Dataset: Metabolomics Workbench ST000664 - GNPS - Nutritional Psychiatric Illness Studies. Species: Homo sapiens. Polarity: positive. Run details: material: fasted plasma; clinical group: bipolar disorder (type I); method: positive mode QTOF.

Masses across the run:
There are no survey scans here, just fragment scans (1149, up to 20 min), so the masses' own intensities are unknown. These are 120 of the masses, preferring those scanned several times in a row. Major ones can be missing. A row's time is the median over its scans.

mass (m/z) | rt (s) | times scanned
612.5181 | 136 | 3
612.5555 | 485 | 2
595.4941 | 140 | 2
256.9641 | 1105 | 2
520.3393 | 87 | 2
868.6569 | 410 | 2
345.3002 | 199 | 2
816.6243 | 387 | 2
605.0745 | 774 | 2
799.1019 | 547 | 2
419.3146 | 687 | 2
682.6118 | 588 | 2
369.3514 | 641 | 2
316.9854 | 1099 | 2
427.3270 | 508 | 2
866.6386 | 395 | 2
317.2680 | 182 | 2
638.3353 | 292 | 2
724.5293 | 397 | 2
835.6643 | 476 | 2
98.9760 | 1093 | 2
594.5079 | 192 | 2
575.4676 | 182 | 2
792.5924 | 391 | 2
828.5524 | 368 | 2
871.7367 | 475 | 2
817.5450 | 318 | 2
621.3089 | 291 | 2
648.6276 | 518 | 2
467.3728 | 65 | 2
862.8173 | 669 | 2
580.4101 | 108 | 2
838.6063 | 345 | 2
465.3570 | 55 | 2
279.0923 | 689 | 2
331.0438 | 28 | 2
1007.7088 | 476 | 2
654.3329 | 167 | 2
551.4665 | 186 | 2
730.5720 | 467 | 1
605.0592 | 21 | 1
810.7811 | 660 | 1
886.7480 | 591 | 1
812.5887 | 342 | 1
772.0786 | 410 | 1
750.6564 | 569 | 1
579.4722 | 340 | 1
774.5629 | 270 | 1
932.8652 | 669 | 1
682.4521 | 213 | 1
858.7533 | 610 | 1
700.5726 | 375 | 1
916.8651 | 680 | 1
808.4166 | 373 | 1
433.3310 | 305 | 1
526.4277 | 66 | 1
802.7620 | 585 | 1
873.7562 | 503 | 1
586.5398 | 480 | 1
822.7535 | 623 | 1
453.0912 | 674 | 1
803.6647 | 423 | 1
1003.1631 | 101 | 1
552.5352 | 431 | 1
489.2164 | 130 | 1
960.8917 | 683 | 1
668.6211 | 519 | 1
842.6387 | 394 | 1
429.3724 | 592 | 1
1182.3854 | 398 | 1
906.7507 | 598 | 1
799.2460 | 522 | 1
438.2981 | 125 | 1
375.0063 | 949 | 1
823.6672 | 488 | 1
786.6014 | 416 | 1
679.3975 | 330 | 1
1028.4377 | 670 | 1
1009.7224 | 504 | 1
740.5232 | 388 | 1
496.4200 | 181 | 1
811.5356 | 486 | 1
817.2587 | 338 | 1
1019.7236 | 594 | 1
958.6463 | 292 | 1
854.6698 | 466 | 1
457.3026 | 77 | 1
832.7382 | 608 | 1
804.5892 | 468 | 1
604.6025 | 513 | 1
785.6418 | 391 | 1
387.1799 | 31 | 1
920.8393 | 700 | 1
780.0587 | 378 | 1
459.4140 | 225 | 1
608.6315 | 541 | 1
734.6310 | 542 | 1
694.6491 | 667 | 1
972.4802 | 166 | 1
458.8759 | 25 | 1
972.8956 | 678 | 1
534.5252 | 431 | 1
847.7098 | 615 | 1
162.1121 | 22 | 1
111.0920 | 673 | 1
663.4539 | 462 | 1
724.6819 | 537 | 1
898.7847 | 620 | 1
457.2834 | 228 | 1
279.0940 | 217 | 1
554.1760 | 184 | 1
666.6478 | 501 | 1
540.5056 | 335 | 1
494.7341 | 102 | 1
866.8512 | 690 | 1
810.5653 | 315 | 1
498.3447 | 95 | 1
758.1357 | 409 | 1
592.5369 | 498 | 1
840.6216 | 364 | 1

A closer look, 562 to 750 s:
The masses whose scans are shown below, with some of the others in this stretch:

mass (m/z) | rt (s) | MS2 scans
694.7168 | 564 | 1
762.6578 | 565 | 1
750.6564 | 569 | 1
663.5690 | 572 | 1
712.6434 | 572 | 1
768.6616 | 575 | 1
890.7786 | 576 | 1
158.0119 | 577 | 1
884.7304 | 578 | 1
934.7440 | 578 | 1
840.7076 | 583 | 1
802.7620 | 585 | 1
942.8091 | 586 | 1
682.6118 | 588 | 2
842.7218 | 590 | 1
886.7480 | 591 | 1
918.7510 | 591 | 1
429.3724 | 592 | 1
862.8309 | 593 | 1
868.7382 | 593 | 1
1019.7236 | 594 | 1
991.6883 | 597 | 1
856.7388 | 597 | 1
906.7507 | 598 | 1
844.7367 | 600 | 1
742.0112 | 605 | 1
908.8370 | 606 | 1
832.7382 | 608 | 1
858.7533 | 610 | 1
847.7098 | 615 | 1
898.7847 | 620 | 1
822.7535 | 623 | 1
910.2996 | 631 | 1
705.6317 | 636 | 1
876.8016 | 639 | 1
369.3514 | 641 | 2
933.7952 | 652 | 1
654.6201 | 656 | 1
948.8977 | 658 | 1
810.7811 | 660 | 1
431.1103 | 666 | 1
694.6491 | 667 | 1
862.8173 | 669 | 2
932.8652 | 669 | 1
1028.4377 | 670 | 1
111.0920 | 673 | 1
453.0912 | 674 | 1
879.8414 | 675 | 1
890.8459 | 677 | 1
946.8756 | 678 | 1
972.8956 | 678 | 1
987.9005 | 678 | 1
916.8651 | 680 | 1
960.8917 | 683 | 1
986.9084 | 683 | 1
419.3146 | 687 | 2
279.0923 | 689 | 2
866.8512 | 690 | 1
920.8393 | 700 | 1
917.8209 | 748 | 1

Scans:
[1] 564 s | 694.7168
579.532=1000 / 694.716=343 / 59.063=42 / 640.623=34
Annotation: Likely inorganic or metal-containing ion. Confidence 0.80.

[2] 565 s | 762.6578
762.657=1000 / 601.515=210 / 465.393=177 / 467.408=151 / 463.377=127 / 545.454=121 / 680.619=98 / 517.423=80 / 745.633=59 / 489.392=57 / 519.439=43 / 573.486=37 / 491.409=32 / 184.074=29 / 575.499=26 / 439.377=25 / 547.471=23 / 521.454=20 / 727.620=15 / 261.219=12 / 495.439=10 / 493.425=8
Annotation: Composition C47H88NO6+; not identified further. Confidence 1.00. Likely class: Glycerolipids.
Peak formulas, by exact mass: m/z 439.377 C27H51O4+ | m/z 463.377 C29H51O4+ | m/z 465.393 C29H53O4+ | m/z 467.408 C29H55O4+ | m/z 489.392 C31H53O4+ | m/z 491.409 C31H55O4+ | m/z 495.439 C31H59O4+ | m/z 517.423 C33H57O4+ | m/z 519.439 C33H59O4+ | m/z 521.454 C33H61O4+ | m/z 545.454 C35H61O4+ | m/z 547.471 C35H63O4+ | m/z 573.486 C37H65O4+ | m/z 680.619 C42H82NO5+ (C5H6O lost) | m/z 727.620 C47H83O5+ (H2O + NH3 lost) | m/z 745.633 C47H85O6+ (NH3 lost) | m/z 762.657 C47H88NO6+ precursor

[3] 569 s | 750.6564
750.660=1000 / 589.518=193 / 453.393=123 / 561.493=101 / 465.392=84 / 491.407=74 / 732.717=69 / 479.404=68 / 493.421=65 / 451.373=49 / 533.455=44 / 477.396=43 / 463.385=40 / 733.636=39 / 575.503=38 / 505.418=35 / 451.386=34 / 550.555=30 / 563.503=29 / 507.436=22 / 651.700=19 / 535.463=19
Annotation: Ion formula probably C46H88NO6+. Confidence 0.85. Likely class: Glycerolipids.
Peak formulas, by exact mass: m/z 453.393 C28H53O4+ | m/z 465.392 C29H53O4+ | m/z 477.396 C30H53O4+ | m/z 491.407 C31H55O4+ | m/z 533.455 C34H61O4+ | m/z 550.555 C36H72NO2+ | m/z 563.503 C36H67O4+ | m/z 575.503 C37H67O4+ | m/z 589.518 C38H69O4+ | m/z 733.636 C46H85O6+ (NH3 lost) | m/z 750.660 C46H88NO6+ precursor

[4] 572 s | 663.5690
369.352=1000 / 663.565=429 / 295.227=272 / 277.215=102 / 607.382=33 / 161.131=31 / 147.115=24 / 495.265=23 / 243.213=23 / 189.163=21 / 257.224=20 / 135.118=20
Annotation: C45H75O3+; most likely C45H74O3 as [M+H]+. No structure assigned. Confidence 1.00. Likely class: Steroids and steroid derivatives.
Peak formulas, by exact mass: m/z 277.215 C18H29O2+ | m/z 295.227 C18H31O3+ | m/z 369.352 C27H45+ | m/z 663.565 C45H75O3+ precursor
Ranked candidates for C45H74O3 [M+H]+: CCCCCc1oc(CCCCCCC(=O)OC2CCC3(C)C(=CCC4C3CCC3(C)C(C(C)CCCC(C)C)CCC43)C2)c(C)c1C: 14% | something else: 86%

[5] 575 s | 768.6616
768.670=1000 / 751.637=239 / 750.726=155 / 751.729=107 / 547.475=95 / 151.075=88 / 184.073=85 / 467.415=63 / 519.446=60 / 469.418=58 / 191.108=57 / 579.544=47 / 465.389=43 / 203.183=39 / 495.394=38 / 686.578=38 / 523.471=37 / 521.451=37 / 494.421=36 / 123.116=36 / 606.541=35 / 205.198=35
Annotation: Mass differences fit NH3 to 751.637.

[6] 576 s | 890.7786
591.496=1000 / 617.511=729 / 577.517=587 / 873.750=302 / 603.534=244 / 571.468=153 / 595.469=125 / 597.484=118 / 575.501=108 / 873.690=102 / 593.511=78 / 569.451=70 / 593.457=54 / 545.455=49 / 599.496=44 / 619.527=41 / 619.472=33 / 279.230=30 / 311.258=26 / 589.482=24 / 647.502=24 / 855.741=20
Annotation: Ion formula probably C55H104NO7+.
Peak formulas, by exact mass: m/z 545.455 C35H61O4+ | m/z 575.501 C37H67O4+ | m/z 577.517 C37H69O4+ | m/z 591.496 C37H67O5+ | m/z 593.511 C37H69O5+ | m/z 603.534 C39H71O4+ | m/z 617.511 C39H69O5+ | m/z 619.527 C39H71O5+ | m/z 873.750 C55H101O7+ (NH3 lost)

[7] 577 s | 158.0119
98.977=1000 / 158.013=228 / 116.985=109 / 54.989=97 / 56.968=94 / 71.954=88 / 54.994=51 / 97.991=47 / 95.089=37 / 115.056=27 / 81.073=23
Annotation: Likely inorganic or metal-containing ion. Confidence 0.80.

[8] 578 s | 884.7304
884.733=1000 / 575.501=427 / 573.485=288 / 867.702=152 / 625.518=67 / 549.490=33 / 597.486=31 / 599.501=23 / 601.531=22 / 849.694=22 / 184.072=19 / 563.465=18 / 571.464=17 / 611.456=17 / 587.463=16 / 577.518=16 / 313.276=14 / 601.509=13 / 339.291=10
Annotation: Ion formula probably C55H98NO7+.
Peak formulas, by exact mass: m/z 549.490 C35H65O4+ | m/z 563.465 C35H63O5+ | m/z 573.485 C37H65O4+ | m/z 575.501 C37H67O4+ | m/z 597.486 C39H65O4+ | m/z 599.501 C39H67O4+ | m/z 625.518 C41H69O4+ | m/z 849.694 C55H93O6+ (H2O + NH3 lost) | m/z 867.702 C55H95O7+ (NH3 lost) | m/z 884.733 C55H98NO7+ precursor

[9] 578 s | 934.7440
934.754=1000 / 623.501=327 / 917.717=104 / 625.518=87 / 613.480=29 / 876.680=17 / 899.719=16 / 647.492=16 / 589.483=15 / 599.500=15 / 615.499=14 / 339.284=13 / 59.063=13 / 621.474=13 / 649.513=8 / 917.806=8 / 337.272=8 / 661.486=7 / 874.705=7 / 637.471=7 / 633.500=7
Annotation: Ion formula probably C59H100NO7+.
Peak formulas, by exact mass: m/z 589.483 C37H65O5+ | m/z 599.500 C39H67O4+ | m/z 613.480 C39H65O5+ | m/z 615.499 C39H67O5+ | m/z 623.501 C41H67O4+ | m/z 625.518 C41H69O4+ | m/z 899.719 C59H95O6+ (H2O + NH3 lost) | m/z 934.754 C59H100NO7+ precursor

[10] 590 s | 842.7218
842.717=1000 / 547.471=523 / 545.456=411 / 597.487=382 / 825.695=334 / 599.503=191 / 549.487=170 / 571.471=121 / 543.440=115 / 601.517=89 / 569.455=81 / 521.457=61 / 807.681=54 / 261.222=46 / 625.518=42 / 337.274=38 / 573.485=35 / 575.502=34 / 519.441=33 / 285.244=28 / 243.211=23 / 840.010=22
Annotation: Lipid: TG 50:5 (C53H92O6, [M+NH4]+).
Peak formulas, by exact mass: m/z 243.211 C18H27+ | m/z 261.222 C18H29O+ | m/z 285.244 C17H33O3+ | m/z 337.274 C21H37O3+ | m/z 519.441 C33H59O4+ | m/z 521.457 C33H61O4+ | m/z 543.440 C35H59O4+ | m/z 545.456 C35H61O4+ | m/z 547.471 C35H63O4+ | m/z 549.487 C35H65O4+ | m/z 569.455 C37H61O4+ | m/z 571.471 C37H63O4+ | m/z 573.485 C37H65O4+ | m/z 575.502 C37H67O4+ | m/z 597.487 C39H65O4+ | m/z 599.503 C39H67O4+ | m/z 601.517 C39H69O4+ | m/z 625.518 C41H69O4+ | m/z 825.695 C53H93O6+ (NH3 lost) | m/z 842.717 C53H96NO6+ precursor

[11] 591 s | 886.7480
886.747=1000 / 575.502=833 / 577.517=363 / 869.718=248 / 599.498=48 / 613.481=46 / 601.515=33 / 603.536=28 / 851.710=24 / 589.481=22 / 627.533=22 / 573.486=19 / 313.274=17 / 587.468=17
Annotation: Ion formula probably C55H100NO7+.
Peak formulas, by exact mass: m/z 575.502 C37H67O4+ | m/z 577.517 C37H69O4+ | m/z 613.481 C39H65O5+ | m/z 869.718 C55H97O7+ (NH3 lost) | m/z 886.747 C55H100NO7+ precursor

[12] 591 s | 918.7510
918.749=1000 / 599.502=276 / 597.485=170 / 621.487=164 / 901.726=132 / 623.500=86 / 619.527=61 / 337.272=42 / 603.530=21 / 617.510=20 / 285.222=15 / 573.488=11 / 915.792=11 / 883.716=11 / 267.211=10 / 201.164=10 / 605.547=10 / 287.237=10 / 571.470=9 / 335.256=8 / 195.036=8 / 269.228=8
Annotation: Level 3: TG 56:9 | C59H96O6 | [M+NH4]+.
Peak formulas, by exact mass: m/z 285.222 C20H29O+ | m/z 337.272 C21H37O3+ | m/z 597.485 C39H65O4+ | m/z 599.502 C39H67O4+ | m/z 617.510 C39H69O5+ | m/z 619.527 C39H71O5+ | m/z 621.487 C41H65O4+ | m/z 623.500 C41H67O4+ | m/z 901.726 C59H97O6+ (NH3 lost) | m/z 918.749 C59H100NO6+ precursor

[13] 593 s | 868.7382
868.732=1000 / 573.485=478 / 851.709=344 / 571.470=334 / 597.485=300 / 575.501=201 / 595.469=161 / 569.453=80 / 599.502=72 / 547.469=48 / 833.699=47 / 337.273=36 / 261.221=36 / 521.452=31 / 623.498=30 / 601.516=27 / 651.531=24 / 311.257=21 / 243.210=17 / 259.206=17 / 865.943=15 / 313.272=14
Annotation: [M+NH4]+ of TG 52:6, C55H94O6 (rule-based lipid annotation).
Peak formulas, by exact mass: m/z 261.221 C18H29O+ | m/z 311.257 C19H35O3+ | m/z 337.273 C21H37O3+ | m/z 569.453 C37H61O4+ | m/z 571.470 C37H63O4+ | m/z 573.485 C37H65O4+ | m/z 575.501 C37H67O4+ | m/z 595.469 C39H63O4+ | m/z 597.485 C39H65O4+ | m/z 599.502 C39H67O4+ | m/z 601.516 C39H69O4+ | m/z 651.531 C43H71O4+ | m/z 833.699 C55H93O5+ (H2O + NH3 lost) | m/z 851.709 C55H95O6+ (NH3 lost) | m/z 868.732 C55H98NO6+ precursor

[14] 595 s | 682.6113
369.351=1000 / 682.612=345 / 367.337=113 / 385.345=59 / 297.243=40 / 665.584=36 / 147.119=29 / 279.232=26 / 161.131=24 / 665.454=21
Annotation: [M+NH4]+ of CE 18:2;O, C45H76O3. Confidence 0.94.
Peak formulas, by exact mass: m/z 297.243 C18H33O3+ | m/z 367.337 C27H43+ | m/z 369.351 C27H45+ | m/z 385.345 C27H45O+ | m/z 682.612 C45H80NO3+ precursor

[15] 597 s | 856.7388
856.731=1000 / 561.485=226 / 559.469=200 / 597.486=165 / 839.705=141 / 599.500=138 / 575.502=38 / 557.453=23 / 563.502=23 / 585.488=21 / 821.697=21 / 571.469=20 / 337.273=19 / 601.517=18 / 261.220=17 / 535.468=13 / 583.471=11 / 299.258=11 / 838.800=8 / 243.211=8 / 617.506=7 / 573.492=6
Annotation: Level 4: C54H98NO6+.
Peak formulas, by exact mass: m/z 261.220 C18H29O+ | m/z 299.258 C18H35O3+ | m/z 337.273 C21H37O3+ | m/z 557.453 C36H61O4+ | m/z 559.469 C36H63O4+ | m/z 561.485 C36H65O4+ | m/z 563.502 C36H67O4+ | m/z 571.469 C37H63O4+ | m/z 575.502 C37H67O4+ | m/z 583.471 C38H63O4+ | m/z 585.488 C38H65O4+ | m/z 597.486 C39H65O4+ | m/z 599.500 C39H67O4+ | m/z 601.517 C39H69O4+ | m/z 821.697 C54H93O5+ (H2O + NH3 lost) | m/z 856.731 C54H98NO6+ precursor

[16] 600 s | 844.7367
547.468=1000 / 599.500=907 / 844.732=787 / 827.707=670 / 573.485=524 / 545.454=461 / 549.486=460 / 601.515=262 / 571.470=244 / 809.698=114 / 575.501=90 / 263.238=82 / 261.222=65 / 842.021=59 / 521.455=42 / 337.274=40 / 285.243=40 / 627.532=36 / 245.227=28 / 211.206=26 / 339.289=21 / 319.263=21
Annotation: triacylglycerol; TG 50:4; C53H94O6; [M+NH4]+.
Peak formulas, by exact mass: m/z 261.222 C18H29O+ | m/z 263.238 C18H31O+ | m/z 521.455 C33H61O4+ | m/z 545.454 C35H61O4+ | m/z 549.486 C35H65O4+ | m/z 571.470 C37H63O4+ | m/z 573.485 C37H65O4+ | m/z 575.501 C37H67O4+ | m/z 809.698 C53H93O5+ (H2O + NH3 lost) | m/z 827.707 C53H95O6+ (NH3 lost) | m/z 844.732 C53H98NO6+ precursor

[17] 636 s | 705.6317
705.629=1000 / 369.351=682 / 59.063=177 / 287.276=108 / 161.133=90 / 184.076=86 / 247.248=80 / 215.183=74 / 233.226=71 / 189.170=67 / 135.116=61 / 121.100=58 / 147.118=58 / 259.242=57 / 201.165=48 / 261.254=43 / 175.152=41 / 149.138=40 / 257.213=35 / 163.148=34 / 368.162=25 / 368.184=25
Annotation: By mass alone: 161.133 C12H17+, 147.118 C11H15+.

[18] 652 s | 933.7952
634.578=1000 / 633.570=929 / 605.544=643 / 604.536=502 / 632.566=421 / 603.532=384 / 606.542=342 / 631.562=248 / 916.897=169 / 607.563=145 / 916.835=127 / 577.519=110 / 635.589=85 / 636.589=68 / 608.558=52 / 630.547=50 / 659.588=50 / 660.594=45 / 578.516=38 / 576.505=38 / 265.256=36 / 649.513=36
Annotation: Ion formula probably C61H105O6+.

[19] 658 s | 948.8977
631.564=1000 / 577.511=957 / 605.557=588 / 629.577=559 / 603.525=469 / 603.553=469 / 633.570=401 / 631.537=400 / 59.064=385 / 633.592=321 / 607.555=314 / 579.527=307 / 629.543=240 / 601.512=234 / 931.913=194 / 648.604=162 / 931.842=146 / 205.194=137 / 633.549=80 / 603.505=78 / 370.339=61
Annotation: Composition C60H118NO6+; not identified further.

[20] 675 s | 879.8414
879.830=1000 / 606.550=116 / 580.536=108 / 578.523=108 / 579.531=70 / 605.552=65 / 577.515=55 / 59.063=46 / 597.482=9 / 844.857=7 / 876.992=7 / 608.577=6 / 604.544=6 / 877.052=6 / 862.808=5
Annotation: Ion formula probably C55H111N2O5+. Another ion of the same compound would help confirm this.

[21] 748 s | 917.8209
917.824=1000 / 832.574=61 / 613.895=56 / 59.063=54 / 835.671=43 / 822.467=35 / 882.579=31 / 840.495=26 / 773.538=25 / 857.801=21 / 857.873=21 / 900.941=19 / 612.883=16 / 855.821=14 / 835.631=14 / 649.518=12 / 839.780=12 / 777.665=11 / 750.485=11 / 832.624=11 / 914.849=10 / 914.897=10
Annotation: Mass differences fit C2H4O2 to 857.801, C6H6 to 839.780.

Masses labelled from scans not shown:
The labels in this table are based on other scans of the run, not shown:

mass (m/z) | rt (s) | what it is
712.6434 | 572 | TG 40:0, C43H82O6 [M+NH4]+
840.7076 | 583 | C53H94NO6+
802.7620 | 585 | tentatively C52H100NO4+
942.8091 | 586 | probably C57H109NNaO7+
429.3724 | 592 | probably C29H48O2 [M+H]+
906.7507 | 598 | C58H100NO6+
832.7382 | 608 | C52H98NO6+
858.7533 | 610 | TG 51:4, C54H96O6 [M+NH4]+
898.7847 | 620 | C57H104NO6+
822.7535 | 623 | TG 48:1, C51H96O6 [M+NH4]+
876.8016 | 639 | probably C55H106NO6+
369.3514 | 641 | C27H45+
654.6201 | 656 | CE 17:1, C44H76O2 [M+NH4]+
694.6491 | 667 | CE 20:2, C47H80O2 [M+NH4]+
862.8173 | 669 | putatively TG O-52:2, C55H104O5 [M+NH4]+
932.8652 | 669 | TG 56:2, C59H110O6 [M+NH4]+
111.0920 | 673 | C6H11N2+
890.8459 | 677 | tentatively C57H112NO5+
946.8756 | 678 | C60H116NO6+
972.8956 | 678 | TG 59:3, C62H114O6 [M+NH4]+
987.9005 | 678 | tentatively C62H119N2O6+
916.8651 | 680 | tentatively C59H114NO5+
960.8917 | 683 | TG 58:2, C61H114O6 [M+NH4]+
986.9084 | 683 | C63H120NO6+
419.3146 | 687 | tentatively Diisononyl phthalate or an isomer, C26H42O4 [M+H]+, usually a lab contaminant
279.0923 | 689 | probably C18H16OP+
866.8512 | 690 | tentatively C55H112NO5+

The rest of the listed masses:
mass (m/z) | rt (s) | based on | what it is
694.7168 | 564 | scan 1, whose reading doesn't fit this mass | not assigned
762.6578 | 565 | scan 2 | C47H88NO6+
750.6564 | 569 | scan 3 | tentatively C46H88NO6+
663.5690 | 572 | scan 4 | probably C45H74O3 [M+H]+
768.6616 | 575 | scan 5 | not assigned
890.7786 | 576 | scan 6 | tentatively C55H104NO7+
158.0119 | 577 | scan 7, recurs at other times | probably an inorganic or metal-containing ion (perhaps background, or a peak's tail)
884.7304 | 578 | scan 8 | tentatively C55H98NO7+
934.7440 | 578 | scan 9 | tentatively C59H100NO7+
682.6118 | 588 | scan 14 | CE 18:2;O, C45H76O3 [M+NH4]+
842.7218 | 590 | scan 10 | TG 50:5, C53H92O6 [M+NH4]+
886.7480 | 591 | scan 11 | tentatively C55H100NO7+
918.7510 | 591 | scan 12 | TG 56:9, C59H96O6 [M+NH4]+
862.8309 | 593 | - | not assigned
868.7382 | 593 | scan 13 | TG 52:6, C55H94O6 [M+NH4]+
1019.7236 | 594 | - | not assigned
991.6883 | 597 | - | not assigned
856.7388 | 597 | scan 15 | C54H98NO6+
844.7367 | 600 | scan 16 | TG 50:4, C53H94O6 [M+NH4]+
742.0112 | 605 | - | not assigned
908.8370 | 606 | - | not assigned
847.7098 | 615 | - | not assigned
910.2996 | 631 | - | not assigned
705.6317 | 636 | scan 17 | not assigned
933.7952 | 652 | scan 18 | tentatively C61H105O6+
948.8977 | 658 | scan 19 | probably C60H118NO6+
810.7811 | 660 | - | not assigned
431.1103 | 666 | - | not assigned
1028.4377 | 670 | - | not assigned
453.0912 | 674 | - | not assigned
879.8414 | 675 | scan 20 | tentatively C55H111N2O5+
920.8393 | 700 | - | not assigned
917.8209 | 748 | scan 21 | not assigned